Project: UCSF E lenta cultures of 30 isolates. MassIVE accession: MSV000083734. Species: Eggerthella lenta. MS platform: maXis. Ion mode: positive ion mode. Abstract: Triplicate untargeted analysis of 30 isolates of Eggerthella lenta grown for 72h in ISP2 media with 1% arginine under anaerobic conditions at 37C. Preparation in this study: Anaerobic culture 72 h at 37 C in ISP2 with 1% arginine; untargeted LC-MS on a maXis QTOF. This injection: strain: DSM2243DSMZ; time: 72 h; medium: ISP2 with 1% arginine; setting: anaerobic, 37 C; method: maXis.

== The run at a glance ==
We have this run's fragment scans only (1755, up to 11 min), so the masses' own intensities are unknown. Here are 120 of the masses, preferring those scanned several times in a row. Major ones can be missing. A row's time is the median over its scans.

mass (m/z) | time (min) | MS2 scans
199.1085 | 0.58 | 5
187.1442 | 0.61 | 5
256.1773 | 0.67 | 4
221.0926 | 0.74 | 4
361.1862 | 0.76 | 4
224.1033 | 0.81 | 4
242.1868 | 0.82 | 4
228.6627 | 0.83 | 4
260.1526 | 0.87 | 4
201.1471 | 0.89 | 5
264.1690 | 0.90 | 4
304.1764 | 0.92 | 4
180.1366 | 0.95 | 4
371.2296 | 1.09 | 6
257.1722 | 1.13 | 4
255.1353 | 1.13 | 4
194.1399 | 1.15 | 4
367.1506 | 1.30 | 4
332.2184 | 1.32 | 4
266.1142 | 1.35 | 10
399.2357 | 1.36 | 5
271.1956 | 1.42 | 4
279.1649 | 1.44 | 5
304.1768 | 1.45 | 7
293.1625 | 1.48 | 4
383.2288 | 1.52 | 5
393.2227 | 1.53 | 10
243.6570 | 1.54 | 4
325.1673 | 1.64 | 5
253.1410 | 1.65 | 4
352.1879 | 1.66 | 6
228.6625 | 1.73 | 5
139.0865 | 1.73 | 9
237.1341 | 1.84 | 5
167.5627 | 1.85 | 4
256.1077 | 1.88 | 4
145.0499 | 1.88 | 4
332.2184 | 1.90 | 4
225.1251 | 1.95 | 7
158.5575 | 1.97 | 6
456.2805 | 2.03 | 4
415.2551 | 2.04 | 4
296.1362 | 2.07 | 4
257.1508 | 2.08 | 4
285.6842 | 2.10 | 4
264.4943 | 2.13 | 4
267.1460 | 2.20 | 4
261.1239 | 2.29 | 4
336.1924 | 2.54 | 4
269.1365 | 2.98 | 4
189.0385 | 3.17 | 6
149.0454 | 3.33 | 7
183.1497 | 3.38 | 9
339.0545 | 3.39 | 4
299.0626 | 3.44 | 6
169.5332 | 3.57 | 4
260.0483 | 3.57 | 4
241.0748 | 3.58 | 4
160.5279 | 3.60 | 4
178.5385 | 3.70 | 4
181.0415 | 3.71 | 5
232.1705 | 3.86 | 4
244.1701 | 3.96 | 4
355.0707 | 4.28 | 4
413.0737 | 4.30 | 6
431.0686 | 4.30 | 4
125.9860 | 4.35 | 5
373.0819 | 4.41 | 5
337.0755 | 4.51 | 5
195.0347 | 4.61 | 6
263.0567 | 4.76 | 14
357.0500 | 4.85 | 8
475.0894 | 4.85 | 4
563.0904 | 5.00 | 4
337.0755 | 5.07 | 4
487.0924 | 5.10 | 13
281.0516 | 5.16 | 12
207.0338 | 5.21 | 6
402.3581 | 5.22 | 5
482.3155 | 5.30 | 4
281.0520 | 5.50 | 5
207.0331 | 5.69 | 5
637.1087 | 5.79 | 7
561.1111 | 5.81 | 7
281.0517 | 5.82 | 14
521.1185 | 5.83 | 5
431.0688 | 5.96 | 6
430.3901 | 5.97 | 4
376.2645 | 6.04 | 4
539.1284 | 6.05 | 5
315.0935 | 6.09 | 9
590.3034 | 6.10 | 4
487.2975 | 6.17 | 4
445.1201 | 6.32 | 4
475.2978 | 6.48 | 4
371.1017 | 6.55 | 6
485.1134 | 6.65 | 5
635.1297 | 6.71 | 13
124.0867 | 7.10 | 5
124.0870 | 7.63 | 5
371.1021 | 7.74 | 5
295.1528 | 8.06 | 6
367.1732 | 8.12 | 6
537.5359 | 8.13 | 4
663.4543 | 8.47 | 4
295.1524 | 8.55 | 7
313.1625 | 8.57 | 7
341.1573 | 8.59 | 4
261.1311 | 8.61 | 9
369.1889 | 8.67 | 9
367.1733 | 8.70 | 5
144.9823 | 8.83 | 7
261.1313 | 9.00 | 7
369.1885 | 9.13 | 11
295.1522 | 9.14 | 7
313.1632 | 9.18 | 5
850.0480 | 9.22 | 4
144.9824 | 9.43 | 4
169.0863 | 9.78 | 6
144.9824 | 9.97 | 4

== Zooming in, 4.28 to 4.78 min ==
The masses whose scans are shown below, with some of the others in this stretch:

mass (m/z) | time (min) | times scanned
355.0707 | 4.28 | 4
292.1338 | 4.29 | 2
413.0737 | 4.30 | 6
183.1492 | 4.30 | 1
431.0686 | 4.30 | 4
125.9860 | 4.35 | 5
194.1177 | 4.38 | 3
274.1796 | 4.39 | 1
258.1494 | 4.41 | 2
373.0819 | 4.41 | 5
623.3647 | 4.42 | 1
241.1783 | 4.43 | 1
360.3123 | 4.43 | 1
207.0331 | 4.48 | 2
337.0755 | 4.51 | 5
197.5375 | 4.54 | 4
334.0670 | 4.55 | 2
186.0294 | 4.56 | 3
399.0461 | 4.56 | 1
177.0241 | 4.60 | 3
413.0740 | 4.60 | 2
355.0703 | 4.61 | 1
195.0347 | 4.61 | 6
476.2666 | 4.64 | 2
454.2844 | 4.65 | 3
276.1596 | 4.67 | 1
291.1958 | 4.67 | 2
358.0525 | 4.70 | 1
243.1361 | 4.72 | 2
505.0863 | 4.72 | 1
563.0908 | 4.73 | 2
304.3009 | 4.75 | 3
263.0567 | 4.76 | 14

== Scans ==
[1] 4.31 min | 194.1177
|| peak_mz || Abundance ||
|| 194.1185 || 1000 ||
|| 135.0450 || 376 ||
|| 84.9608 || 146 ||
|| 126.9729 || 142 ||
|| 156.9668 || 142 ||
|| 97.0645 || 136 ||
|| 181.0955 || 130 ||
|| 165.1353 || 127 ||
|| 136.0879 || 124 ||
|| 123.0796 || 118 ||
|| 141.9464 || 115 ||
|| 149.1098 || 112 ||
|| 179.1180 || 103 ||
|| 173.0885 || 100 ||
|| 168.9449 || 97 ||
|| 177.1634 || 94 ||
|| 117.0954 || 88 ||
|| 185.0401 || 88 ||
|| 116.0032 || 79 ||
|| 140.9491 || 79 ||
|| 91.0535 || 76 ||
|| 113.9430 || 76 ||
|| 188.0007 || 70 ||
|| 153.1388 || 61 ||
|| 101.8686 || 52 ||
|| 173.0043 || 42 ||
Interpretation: Precursor loses C3H9N to 135.0450. Assigned ions: 135.0450 C8H7O2+, 97.0645 C6H9O+. Best ion formula, uncertain: C11H16NO2+.

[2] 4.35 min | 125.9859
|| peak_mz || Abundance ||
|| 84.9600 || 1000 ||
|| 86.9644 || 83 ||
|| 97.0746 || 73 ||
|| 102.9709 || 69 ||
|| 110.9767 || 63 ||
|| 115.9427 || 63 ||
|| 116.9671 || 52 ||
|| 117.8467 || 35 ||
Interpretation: Reads as calcium adduct ion (CaC3H4NO2+). (p = 0.65)

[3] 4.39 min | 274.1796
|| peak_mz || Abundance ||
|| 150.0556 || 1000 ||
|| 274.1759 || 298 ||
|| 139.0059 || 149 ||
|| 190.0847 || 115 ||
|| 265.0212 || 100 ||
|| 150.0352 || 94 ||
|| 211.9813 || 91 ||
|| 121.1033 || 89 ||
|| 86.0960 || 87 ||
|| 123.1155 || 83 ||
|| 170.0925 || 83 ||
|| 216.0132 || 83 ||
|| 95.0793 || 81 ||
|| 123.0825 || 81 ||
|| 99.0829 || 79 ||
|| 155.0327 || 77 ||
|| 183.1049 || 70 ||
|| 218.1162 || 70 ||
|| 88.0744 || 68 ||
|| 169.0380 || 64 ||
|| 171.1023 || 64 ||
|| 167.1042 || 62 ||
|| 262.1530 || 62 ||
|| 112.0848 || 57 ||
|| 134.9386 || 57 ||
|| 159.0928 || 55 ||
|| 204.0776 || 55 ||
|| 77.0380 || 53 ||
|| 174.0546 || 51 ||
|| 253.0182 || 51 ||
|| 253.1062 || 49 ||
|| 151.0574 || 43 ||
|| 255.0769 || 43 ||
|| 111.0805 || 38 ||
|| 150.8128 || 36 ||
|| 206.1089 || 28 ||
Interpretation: Likely formula C17H23NO2 ([M+H]+, ion C17H24NO2+). A better scan would help confirm this. (p = 0.78)

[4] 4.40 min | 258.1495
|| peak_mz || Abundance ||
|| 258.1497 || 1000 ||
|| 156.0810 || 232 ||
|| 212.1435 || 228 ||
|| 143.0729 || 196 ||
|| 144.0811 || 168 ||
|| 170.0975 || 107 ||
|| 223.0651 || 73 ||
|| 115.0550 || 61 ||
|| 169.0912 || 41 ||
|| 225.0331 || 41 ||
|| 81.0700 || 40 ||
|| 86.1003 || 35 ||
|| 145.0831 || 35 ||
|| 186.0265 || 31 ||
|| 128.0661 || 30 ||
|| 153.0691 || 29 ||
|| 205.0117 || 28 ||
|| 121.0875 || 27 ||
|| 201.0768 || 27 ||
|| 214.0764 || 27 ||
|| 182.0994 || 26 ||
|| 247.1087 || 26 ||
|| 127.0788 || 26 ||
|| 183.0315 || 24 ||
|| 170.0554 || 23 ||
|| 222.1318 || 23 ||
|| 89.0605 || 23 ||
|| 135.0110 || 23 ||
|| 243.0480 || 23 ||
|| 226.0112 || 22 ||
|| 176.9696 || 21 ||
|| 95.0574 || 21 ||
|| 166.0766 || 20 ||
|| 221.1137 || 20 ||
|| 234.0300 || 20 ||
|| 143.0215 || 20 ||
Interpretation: Precursor loses CH2O2 to 212.1435. Fragment formulas: 212.1435 C15H18N+, 170.0975 C12H12N+, 156.0810 C11H10N+, 144.0811 C10H10N+. Likely formula C16H19NO2 ([M+H]+, ion C16H20NO2+). (p = 0.79)

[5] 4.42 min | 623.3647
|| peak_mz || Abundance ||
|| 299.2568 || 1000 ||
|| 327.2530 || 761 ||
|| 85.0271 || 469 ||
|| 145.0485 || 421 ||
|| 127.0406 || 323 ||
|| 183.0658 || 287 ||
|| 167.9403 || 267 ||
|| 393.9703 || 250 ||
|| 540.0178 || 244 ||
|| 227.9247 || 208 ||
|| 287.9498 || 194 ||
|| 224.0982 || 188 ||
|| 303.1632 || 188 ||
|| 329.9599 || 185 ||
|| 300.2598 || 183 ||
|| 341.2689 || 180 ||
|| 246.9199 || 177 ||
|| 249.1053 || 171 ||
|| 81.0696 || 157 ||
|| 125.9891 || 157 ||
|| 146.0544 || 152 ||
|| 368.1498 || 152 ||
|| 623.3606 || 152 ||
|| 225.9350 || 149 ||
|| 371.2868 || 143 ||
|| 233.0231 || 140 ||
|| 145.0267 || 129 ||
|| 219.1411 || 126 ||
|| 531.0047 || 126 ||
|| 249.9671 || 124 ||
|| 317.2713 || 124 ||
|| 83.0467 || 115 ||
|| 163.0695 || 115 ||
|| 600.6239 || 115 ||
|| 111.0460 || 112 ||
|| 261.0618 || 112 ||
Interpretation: Precursor loses C12H20O10 to 299.2568. Composition C30H55O13+; not identified further. A better scan would help confirm this.

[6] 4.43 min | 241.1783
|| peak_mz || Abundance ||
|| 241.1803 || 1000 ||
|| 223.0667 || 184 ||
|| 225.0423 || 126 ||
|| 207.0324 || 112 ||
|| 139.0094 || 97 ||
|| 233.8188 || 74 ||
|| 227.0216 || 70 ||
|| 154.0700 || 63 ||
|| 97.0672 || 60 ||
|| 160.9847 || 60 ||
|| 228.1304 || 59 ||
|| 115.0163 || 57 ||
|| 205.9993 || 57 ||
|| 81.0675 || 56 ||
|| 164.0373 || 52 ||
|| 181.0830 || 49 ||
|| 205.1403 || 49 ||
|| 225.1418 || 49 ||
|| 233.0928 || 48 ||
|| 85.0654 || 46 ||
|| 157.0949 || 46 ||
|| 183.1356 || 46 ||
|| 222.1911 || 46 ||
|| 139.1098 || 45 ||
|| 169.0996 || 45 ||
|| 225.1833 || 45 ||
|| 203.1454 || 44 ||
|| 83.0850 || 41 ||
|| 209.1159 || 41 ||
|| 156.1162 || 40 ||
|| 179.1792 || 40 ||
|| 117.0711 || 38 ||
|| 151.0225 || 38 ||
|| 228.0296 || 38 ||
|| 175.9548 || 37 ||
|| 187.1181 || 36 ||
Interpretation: Fragments with one fitting formula: 83.0850 C6H11+. No confident formula. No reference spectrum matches.

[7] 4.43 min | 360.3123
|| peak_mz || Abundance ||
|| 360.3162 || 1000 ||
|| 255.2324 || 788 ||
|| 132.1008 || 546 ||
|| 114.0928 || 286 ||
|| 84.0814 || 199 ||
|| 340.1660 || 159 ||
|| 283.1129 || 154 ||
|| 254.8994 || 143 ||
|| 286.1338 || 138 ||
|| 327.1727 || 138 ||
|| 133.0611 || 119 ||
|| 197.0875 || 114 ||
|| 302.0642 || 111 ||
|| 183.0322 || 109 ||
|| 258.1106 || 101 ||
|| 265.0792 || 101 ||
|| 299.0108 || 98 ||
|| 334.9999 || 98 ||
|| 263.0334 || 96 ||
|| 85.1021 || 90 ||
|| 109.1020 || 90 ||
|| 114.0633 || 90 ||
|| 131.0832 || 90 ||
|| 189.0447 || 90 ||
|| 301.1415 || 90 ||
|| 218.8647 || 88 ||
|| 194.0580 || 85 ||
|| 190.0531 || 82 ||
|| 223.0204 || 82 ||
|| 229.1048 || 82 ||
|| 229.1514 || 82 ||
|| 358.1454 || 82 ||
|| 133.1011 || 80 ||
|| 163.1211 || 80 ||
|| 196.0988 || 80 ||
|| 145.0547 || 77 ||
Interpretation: Fragments with one fitting formula: 133.1011 C10H13+, 109.1020 C8H13+, 85.1021 C6H13+, 84.0814 C5H10N+. No confident formula. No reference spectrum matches.

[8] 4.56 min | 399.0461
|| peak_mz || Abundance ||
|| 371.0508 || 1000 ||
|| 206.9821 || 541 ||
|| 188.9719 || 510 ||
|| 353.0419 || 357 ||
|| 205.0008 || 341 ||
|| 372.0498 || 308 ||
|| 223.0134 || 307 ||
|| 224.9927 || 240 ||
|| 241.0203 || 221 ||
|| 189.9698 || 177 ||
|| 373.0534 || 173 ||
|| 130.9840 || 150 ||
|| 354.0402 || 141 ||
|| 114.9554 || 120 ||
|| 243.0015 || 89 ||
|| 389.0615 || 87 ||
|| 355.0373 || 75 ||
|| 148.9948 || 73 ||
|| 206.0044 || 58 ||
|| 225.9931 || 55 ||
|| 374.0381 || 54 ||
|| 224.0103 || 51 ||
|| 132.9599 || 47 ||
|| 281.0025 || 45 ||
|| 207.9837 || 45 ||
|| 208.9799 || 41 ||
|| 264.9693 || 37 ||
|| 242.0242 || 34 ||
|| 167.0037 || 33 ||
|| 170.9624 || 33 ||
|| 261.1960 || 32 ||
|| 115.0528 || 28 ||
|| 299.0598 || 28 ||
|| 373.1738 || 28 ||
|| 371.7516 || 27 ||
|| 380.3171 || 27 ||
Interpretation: Precursor loses CO to 371.0508, CH2O2 to 353.0419, C6H8O6 to 223.0134. No confident formula. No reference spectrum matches.

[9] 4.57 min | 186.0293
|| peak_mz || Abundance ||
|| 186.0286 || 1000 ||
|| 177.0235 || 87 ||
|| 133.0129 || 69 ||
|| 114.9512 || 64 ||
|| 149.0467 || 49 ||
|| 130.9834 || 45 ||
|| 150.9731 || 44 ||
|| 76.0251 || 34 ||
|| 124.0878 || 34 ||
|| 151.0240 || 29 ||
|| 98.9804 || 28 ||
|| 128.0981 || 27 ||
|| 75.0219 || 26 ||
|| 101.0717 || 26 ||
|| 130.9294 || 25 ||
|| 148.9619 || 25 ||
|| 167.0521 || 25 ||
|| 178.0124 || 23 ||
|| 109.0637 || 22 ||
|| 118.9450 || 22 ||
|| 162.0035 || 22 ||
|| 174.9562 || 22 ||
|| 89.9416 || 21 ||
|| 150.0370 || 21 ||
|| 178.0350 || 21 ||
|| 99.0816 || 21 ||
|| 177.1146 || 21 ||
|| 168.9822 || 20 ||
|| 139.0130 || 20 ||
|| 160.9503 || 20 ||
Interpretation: No confident formula. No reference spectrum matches.

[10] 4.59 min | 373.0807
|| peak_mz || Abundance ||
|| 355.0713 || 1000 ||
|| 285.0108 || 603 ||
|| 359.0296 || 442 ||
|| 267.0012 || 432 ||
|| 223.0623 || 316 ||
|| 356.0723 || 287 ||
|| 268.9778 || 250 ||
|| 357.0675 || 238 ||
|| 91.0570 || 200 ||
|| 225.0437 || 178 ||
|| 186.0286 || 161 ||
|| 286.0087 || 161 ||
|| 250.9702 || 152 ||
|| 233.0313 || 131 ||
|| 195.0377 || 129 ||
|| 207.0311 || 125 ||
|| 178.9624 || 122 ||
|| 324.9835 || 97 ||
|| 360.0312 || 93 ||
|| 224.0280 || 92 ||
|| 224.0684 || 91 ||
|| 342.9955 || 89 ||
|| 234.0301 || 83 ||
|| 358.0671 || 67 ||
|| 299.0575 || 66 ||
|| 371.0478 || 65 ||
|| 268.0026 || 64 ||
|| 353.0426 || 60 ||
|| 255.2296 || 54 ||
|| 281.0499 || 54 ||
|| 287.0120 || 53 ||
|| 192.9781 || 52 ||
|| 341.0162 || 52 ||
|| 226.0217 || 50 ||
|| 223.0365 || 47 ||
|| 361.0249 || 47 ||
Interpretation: Likely siloxane background ion. (p = 0.95)

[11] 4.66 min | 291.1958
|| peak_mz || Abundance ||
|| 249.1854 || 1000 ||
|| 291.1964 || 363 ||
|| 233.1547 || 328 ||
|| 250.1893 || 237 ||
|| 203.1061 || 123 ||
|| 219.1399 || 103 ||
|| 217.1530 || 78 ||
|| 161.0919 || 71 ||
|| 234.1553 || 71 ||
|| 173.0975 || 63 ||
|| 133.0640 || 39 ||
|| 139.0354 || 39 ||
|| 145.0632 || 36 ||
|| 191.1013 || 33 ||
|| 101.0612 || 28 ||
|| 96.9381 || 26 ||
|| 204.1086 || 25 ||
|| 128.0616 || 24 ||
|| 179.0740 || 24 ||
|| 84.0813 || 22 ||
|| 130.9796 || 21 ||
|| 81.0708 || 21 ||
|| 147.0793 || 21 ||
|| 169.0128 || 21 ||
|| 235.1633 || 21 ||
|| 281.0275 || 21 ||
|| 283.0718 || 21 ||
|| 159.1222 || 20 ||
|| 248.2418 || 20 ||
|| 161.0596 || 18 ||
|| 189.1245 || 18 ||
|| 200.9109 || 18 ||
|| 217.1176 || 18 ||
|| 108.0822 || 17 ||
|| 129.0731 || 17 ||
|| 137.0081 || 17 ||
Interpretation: Precursor loses C2H2O to 249.1854. Likely formula C18H26O3 ([M+H]+, ion C18H27O3+). A better scan would help confirm this. (p = 0.76).
Structure candidates for C18H26O3 [M+H]+, most likely first:
- Inocoterone acetate, CCC1=C2CCC3(C)C(OC(C)=O)CCC3C2CCC1=O, p=0.22
- COc1cc(C)c(OC(C)=O)c2c1C(C)CCC2C(C)C, p=0.08
- COc1c(C)cc2c(c1OC)C(C)CCC2C(C)CC=O, p=0.04
- not listed, p=0.66

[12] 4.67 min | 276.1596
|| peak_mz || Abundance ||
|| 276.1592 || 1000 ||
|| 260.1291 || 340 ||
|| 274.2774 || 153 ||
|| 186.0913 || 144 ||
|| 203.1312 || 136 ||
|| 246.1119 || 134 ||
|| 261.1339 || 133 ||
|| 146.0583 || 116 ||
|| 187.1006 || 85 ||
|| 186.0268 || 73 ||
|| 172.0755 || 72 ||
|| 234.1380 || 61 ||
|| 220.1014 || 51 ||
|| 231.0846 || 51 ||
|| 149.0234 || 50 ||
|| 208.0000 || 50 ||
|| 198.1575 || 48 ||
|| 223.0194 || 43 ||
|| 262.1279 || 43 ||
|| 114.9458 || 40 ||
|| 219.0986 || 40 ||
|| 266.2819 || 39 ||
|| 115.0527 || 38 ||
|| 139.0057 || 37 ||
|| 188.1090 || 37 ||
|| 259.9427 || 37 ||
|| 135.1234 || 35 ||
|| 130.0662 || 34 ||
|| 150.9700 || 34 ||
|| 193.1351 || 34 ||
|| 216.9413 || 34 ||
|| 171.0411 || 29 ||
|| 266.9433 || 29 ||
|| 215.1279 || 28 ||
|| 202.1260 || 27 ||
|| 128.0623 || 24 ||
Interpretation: Peaks explained: 260.1291 C15H18NO3+, 246.1119 C14H16NO3+, 186.0913 C12H12NO+, 172.0755 C11H10NO+. Composition C16H22NO3+; not identified further.

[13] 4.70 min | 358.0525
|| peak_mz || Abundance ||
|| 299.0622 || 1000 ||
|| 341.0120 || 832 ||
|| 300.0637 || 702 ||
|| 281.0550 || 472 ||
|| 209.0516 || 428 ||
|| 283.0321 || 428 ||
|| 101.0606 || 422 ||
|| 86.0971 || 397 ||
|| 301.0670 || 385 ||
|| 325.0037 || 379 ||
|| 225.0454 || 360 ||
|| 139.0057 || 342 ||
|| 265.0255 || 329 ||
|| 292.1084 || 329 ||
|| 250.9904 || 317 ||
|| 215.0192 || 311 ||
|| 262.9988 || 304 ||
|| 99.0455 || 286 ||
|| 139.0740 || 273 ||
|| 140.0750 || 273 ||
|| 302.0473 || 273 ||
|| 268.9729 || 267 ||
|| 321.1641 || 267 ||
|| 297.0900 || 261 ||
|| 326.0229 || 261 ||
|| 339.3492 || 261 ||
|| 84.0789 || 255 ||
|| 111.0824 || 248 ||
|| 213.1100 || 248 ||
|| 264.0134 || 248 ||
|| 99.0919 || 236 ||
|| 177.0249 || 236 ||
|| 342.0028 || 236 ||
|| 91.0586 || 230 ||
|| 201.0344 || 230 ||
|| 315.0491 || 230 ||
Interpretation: Fragments with one fitting formula: 101.0606 C5H9O2+, 99.0919 C5H11N2+, 86.0971 C5H12N+. No confident formula. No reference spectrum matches.

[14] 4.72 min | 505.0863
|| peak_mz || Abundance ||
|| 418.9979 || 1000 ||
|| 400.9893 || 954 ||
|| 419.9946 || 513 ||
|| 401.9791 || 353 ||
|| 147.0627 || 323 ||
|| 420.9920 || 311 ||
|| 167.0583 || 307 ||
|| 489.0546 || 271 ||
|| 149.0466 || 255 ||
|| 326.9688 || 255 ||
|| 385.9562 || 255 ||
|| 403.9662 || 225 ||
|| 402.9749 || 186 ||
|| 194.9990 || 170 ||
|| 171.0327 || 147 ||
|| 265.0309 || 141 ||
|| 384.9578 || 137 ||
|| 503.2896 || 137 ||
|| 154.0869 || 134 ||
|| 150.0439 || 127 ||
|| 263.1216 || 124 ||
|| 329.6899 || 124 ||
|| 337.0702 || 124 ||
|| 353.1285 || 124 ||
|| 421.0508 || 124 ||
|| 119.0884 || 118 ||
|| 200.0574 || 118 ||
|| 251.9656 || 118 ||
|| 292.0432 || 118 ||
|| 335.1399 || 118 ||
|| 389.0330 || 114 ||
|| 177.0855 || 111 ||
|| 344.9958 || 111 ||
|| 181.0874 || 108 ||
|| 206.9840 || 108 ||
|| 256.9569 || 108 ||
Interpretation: Fragments with one fitting formula: 154.0869 C8H12NO2+. No confident formula. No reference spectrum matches.

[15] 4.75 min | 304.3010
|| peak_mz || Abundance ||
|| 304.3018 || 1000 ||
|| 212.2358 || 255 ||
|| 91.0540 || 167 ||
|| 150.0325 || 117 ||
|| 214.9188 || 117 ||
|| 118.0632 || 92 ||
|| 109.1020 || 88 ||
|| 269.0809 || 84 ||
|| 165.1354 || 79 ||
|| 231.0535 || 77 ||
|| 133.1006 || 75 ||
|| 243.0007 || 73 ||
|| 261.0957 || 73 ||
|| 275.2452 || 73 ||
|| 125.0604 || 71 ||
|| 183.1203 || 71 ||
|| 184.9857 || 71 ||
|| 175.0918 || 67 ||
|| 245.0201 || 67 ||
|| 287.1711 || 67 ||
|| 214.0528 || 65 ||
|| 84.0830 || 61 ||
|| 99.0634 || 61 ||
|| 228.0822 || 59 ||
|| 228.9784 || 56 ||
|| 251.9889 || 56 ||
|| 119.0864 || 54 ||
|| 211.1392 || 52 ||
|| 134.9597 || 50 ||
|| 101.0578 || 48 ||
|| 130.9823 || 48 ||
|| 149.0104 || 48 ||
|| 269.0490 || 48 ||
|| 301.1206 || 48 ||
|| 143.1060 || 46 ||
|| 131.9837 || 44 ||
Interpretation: Fragments: 109.1020 C8H13+, 91.0540 C7H7+. Best ion formula, uncertain: C21H38N+.

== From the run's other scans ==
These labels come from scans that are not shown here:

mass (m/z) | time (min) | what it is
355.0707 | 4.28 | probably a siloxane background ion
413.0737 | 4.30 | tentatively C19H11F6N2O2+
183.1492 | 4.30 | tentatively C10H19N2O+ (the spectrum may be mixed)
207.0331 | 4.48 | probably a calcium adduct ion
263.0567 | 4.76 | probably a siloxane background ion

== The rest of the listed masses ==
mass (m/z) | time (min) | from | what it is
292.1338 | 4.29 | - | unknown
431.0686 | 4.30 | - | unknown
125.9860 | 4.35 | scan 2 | probably a calcium adduct ion
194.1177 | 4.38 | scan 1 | tentatively C11H16NO2+
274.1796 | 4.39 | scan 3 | probably C17H23NO2 [M+H]+
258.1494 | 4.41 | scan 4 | probably C16H19NO2 [M+H]+
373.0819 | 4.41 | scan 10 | probably a siloxane background ion
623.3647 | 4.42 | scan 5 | probably C30H55O13+
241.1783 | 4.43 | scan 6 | unknown
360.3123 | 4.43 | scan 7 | unknown
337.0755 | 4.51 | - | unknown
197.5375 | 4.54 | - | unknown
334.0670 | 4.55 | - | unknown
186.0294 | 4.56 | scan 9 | unknown
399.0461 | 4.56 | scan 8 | unknown
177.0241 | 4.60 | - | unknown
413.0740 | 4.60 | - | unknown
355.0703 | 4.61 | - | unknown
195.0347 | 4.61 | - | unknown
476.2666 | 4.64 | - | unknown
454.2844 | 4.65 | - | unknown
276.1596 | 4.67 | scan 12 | probably C16H22NO3+
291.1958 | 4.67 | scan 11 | probably C18H26O3 [M+H]+
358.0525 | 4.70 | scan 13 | unknown
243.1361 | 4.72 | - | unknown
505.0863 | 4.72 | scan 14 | unknown
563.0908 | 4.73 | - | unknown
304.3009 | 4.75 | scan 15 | tentatively C21H38N+